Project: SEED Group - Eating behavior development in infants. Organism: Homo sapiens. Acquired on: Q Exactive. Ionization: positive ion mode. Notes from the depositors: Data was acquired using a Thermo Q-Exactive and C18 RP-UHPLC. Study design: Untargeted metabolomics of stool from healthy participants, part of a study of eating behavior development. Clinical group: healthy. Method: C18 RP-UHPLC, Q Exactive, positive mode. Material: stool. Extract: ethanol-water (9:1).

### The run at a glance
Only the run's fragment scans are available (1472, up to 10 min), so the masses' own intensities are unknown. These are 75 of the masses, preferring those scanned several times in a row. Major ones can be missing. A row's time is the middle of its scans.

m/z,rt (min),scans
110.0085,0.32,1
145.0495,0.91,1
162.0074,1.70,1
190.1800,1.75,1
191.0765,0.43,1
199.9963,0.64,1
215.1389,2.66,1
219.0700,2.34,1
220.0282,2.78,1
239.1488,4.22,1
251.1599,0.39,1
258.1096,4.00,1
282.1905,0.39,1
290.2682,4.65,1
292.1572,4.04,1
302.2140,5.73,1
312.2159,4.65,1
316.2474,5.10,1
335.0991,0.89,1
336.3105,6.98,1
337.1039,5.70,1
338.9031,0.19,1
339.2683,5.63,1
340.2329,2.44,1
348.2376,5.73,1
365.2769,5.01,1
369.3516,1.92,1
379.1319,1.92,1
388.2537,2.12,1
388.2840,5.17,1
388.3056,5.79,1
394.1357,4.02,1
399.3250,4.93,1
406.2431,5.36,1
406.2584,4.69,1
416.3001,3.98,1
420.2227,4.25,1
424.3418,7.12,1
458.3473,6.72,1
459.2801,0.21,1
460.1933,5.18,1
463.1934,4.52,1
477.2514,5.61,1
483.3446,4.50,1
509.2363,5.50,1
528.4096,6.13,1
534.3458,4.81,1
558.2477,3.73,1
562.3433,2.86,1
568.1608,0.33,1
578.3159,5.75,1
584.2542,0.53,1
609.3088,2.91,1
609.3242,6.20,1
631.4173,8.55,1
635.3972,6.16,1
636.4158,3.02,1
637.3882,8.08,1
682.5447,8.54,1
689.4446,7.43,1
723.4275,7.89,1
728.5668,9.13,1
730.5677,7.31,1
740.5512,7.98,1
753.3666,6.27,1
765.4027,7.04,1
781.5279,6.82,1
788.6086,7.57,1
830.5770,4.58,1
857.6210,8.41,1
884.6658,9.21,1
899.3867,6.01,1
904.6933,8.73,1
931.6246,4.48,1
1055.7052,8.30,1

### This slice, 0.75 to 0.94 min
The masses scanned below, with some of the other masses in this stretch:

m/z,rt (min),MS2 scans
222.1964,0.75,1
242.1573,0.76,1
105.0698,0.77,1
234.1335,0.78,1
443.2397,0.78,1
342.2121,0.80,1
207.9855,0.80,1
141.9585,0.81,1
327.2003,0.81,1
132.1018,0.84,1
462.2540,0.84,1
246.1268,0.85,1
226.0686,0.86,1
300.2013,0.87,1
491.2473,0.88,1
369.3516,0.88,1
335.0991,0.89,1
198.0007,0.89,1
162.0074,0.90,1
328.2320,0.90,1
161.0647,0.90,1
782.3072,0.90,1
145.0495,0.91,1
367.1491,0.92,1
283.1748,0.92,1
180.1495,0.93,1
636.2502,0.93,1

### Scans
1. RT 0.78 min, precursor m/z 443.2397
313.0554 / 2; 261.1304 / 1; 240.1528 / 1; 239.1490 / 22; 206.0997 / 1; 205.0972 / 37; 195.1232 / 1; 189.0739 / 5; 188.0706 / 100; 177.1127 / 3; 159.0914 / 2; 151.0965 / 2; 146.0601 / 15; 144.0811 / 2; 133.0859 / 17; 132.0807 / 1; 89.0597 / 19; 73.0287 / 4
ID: Fragments with one fitting formula: 89.0597 C4H9O2+. Formula: undetermined. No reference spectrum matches.

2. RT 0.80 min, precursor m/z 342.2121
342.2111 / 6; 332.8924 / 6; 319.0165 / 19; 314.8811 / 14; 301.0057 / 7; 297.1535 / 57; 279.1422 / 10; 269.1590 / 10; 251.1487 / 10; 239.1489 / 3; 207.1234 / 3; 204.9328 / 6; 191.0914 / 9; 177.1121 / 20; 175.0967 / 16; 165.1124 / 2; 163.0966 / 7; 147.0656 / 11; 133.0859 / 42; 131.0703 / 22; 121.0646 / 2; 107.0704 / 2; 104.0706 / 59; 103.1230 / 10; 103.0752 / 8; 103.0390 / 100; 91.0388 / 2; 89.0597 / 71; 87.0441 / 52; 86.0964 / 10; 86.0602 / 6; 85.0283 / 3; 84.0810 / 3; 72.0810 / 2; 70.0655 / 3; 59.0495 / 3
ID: Ion formula probably C14H32NO8+. This scan alone may not settle the call. Confidence 0.83.
Peak assignments: 342.2111: C14H32NO8+ (precursor); 297.1535: C12H25O8+ (loss of C2H7N); 269.1590: C11H25O7+ (loss of C3H7NO); 251.1487: C11H23O6+ (loss of C3H9NO2); 177.1121: C8H17O4+; 175.0967: C8H15O4+; 163.0966: C7H15O4+; 147.0656: C6H11O4+; 131.0703: C6H11O3+; 103.0752: C5H11O2+; 103.0390: C4H7O3+; 89.0597: C4H9O2+; 87.0441: C4H7O2+

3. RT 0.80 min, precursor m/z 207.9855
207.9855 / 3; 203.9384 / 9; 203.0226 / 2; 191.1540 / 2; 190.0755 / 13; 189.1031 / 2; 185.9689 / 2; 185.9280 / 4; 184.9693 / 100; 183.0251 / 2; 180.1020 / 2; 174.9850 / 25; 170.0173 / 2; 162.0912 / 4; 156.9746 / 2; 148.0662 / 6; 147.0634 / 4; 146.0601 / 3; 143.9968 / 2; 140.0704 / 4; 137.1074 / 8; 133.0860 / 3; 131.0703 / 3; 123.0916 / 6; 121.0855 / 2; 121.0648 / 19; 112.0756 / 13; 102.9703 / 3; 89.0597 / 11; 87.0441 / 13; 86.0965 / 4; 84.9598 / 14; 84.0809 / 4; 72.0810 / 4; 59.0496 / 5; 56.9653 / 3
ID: Likely calcium adduct ion: CaC6H6N3OS+. Confidence 0.63.

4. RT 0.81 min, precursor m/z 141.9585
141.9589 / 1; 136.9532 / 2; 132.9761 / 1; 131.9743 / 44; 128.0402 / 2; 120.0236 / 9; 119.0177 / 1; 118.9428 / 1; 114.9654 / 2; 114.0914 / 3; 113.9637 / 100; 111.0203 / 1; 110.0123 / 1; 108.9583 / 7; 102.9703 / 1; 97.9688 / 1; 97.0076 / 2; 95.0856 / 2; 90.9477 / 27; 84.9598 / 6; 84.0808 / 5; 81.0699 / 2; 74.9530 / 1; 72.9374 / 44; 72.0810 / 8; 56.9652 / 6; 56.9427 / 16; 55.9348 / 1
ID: Reads as inorganic or metal-containing ion. Confidence 0.80.

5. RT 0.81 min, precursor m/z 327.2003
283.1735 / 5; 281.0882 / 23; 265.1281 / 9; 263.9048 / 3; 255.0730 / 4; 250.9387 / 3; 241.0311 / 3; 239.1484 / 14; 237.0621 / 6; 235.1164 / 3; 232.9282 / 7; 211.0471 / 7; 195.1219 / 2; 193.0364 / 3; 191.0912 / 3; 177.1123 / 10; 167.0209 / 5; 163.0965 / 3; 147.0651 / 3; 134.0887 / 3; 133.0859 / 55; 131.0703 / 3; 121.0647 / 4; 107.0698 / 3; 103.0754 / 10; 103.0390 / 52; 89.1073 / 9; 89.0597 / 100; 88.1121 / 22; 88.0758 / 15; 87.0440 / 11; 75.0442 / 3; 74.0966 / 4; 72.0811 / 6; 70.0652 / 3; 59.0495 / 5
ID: [M+H]+ of C14H30O8; best candidate, uncertain: heptaethylene glycol, OCCOCCOCCOCCOCCOCCOCCO. Confidence 0.56. Likely class: Organooxygen compounds.
Possible structures for C14H30O8 [M+H]+ (probability): heptaethylene glycol, OCCOCCOCCOCCOCCOCCOCCO (56%); something else (44%)
Peak assignments: 265.1281: C11H21O7+; 239.1484: C10H23O6+ (loss of C4H8O2); 177.1123: C8H17O4+; 121.0647: C8H9O+; 103.0754: C5H11O2+; 103.0390: C4H7O3+; 89.0597: C4H9O2+; 87.0440: C4H7O2+; 59.0495: C3H7O+

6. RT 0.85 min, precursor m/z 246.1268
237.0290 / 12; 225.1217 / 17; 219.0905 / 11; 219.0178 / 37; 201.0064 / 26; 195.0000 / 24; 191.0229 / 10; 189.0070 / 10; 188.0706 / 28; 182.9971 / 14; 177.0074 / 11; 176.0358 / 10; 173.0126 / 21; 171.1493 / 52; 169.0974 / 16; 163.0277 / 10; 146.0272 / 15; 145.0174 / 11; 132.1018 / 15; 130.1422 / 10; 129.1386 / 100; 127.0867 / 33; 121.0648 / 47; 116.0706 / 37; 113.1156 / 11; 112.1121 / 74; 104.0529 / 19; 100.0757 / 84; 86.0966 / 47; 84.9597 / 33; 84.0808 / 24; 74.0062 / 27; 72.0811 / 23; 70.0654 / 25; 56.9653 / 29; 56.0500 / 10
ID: Fragments with one fitting formula: 171.1493 C9H19N2O+, 169.0974 C8H13N2O2+, 132.1018 C6H14NO2+, 129.1386 C7H17N2+, 127.0867 C6H11N2O+, 116.0706 C5H10NO2+, 112.1121 C7H14N+, 100.0757 C5H10NO+, 86.0966 C5H12N+, 84.0808 C5H10N+, 72.0811 C4H10N+, 70.0654 C4H8N+, 56.0500 C3H6N+. Candidate ion formulas, none certain: C10H20N3O2S+, score 0.23. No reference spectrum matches.

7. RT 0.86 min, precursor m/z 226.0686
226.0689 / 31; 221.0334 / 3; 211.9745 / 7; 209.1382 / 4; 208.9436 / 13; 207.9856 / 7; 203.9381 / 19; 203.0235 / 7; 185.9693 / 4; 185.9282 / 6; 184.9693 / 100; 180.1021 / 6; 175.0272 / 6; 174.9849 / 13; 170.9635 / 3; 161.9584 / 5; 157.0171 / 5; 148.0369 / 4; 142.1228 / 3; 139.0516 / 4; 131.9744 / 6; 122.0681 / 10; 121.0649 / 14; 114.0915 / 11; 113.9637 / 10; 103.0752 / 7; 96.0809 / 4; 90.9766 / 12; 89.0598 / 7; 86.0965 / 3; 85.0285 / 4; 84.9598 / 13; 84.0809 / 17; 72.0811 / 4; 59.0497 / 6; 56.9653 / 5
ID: The ion is C8H13NNaO5+. Another ion of the same compound would help confirm this. Some main peaks are unassigned, so the spectrum may be mixed.

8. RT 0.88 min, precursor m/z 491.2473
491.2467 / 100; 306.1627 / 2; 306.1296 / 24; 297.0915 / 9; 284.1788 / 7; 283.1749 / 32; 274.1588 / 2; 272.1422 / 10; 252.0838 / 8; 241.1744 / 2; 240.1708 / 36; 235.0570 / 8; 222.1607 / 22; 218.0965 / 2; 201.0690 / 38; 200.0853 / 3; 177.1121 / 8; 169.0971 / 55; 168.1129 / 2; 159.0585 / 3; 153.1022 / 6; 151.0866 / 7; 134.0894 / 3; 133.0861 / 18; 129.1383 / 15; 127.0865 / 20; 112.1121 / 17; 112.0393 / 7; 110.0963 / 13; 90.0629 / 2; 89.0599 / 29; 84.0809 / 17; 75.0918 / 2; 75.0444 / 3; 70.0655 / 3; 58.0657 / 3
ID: Fragments with one fitting formula: 169.0971 C8H13N2O2+, 153.1022 C8H13N2O+, 151.0866 C8H11N2O+, 129.1383 C7H17N2+, 127.0865 C6H11N2O+, 112.1121 C7H14N+, 112.0393 C5H6NO2+, 110.0963 C7H12N+, 89.0599 C4H9O2+, 84.0809 C5H10N+, 70.0655 C4H8N+. Formula: undetermined. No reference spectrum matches.

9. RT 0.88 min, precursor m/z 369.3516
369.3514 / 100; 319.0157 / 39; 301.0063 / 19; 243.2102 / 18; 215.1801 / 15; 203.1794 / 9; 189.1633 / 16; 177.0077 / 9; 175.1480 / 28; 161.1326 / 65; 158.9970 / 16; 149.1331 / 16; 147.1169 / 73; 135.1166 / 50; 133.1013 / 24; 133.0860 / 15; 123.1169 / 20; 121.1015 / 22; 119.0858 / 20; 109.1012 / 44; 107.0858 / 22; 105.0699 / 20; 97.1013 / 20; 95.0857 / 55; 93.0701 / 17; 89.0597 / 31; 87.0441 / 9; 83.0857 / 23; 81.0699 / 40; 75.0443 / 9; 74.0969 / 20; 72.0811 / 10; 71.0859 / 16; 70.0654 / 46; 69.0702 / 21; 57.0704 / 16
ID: Fragments with one fitting formula: 161.1326 C12H17+, 147.1169 C11H15+, 135.1166 C10H15+, 123.1169 C9H15+, 121.1015 C9H13+, 119.0858 C9H11+, 109.1012 C8H13+, 107.0858 C8H11+, 105.0699 C8H9+, 97.1013 C7H13+, 95.0857 C7H11+, 93.0701 C7H9+, 89.0597 C4H9O2+, 87.0441 C4H7O2+, 83.0857 C6H11+, 81.0699 C6H9+, 75.0443 C3H7O2+, 74.0969 C4H12N+, 72.0811 C4H10N+, 71.0859 C5H11+, 70.0654 C4H8N+, 69.0702 C5H9+, 57.0704 C4H9+. Formula: undetermined. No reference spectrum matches.

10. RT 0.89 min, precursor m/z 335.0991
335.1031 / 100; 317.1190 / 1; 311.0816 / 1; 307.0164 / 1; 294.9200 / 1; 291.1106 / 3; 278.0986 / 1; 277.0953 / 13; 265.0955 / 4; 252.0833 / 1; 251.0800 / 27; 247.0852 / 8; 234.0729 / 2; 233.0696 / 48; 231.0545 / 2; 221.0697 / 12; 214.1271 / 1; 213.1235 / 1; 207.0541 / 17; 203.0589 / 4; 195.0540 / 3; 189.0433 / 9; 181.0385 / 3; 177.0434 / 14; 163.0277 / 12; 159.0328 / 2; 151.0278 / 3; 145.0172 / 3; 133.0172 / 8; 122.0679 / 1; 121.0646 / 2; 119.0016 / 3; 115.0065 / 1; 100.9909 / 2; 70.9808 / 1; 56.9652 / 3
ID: Reads as metal adduct ion. Confidence 0.61.

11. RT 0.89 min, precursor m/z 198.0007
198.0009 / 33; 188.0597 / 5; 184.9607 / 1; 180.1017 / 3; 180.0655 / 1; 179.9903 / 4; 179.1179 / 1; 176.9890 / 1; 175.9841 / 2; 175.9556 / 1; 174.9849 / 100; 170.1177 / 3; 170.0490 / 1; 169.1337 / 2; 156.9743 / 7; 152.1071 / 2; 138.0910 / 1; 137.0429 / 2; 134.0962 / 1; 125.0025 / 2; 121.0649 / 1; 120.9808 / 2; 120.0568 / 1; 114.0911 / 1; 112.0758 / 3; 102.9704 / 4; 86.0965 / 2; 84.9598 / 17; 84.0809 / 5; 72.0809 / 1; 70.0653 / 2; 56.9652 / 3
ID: Likely calcium adduct ion: CaC5H8N3OS+. Confidence 0.62.

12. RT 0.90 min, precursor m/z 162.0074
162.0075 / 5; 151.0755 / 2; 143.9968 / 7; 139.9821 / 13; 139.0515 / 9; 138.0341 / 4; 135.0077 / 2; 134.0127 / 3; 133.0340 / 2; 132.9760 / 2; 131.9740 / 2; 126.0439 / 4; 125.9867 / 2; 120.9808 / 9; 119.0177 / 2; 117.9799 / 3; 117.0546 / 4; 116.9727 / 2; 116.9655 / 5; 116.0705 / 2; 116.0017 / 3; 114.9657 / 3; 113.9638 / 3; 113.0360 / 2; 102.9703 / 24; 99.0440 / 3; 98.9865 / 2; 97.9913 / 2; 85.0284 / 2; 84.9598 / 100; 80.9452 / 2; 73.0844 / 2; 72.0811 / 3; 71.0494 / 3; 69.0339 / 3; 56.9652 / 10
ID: Reads as metal adduct ion. Confidence 0.64.

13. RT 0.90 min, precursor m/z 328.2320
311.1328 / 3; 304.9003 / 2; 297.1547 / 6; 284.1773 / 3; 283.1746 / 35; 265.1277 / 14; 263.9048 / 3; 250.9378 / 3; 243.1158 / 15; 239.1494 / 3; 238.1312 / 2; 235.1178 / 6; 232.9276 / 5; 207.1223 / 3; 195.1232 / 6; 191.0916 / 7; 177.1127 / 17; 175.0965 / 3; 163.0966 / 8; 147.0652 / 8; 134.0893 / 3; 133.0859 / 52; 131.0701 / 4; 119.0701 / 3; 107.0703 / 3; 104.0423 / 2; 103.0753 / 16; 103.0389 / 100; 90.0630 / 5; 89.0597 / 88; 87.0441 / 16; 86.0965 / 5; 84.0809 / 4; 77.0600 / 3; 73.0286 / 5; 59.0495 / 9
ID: C14H34NO7+; most likely C14H30O7 as [M+NH4]+. No structure assigned. Confidence 0.87.
Possible structures for C14H30O7 [M+NH4]+ (probability): CCOCCOCCOCCOCCOCCOCCO (38%); CCC(O)COCCOCCOCCOCCOCCO (4%); something else (58%)
Peak assignments: 283.1746: C12H27O7+ (loss of C2H7N); 195.1232: C8H19O5+; 177.1127: C8H17O4+; 163.0966: C7H15O4+; 147.0652: C6H11O4+; 131.0701: C6H11O3+; 103.0753: C5H11O2+; 103.0389: C4H7O3+; 89.0597: C4H9O2+; 87.0441: C4H7O2+; 73.0286: C3H5O2+; 59.0495: C3H7O+

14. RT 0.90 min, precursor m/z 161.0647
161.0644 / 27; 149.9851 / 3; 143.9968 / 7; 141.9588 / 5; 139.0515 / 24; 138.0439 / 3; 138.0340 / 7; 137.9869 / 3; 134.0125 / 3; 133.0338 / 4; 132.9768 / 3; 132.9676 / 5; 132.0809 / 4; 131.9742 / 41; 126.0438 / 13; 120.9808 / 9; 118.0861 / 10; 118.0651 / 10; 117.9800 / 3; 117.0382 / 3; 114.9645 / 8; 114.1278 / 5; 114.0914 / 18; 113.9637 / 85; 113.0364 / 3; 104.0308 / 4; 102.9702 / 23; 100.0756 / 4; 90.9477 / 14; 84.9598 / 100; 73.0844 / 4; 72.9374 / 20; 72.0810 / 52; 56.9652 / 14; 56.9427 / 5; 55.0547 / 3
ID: Formula: undetermined. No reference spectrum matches.

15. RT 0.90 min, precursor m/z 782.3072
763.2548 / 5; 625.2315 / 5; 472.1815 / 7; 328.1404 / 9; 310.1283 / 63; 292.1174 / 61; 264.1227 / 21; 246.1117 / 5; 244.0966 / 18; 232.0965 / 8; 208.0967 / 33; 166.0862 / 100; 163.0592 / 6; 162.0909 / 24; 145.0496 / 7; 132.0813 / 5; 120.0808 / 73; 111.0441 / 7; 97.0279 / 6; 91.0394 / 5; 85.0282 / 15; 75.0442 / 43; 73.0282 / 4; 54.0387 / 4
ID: Fragments with one fitting formula: 145.0496 C6H9O4+, 120.0808 C8H10N+, 111.0441 C6H7O2+, 85.0282 C4H5O2+, 75.0442 C3H7O2+. Formula: undetermined. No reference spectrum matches.

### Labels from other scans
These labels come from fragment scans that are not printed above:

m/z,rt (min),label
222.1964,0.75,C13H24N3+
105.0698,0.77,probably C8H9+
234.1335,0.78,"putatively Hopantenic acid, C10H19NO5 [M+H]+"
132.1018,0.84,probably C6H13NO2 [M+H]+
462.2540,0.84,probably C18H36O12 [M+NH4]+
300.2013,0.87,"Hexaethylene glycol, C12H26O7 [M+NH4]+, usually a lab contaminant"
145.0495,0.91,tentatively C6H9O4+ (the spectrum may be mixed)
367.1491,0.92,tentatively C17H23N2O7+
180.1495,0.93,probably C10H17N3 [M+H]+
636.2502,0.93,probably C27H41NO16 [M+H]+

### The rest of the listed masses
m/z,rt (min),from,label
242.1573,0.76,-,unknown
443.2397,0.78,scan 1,unknown
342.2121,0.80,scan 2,tentatively C14H32NO8+
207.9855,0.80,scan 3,probably a calcium adduct ion
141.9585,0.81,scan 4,probably an inorganic or metal-containing ion
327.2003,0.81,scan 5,"tentatively heptaethylene glycol, C14H30O8 [M+H]+, usually a lab contaminant"
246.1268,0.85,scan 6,unknown
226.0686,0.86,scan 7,probably C8H13NNaO5+ (the spectrum may be mixed)
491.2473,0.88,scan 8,unknown
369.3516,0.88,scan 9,unknown
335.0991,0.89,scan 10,probably a metal adduct ion
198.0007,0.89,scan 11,probably a calcium adduct ion
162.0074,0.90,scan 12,probably a metal adduct ion
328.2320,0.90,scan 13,probably C14H30O7 [M+NH4]+
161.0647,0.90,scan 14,unknown
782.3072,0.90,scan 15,unknown
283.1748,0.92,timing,"probably [M+H]+ of the molecule that gives 300.2013 (Hexaethylene glycol), usually a lab contaminant"

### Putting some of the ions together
- At 0.87 min, 2 masses probably come from one molecule, Hexaethylene glycol (C12H26O7), usually a lab contaminant: 300.2013 [M+NH4]+ and 283.1748 [M+H]+.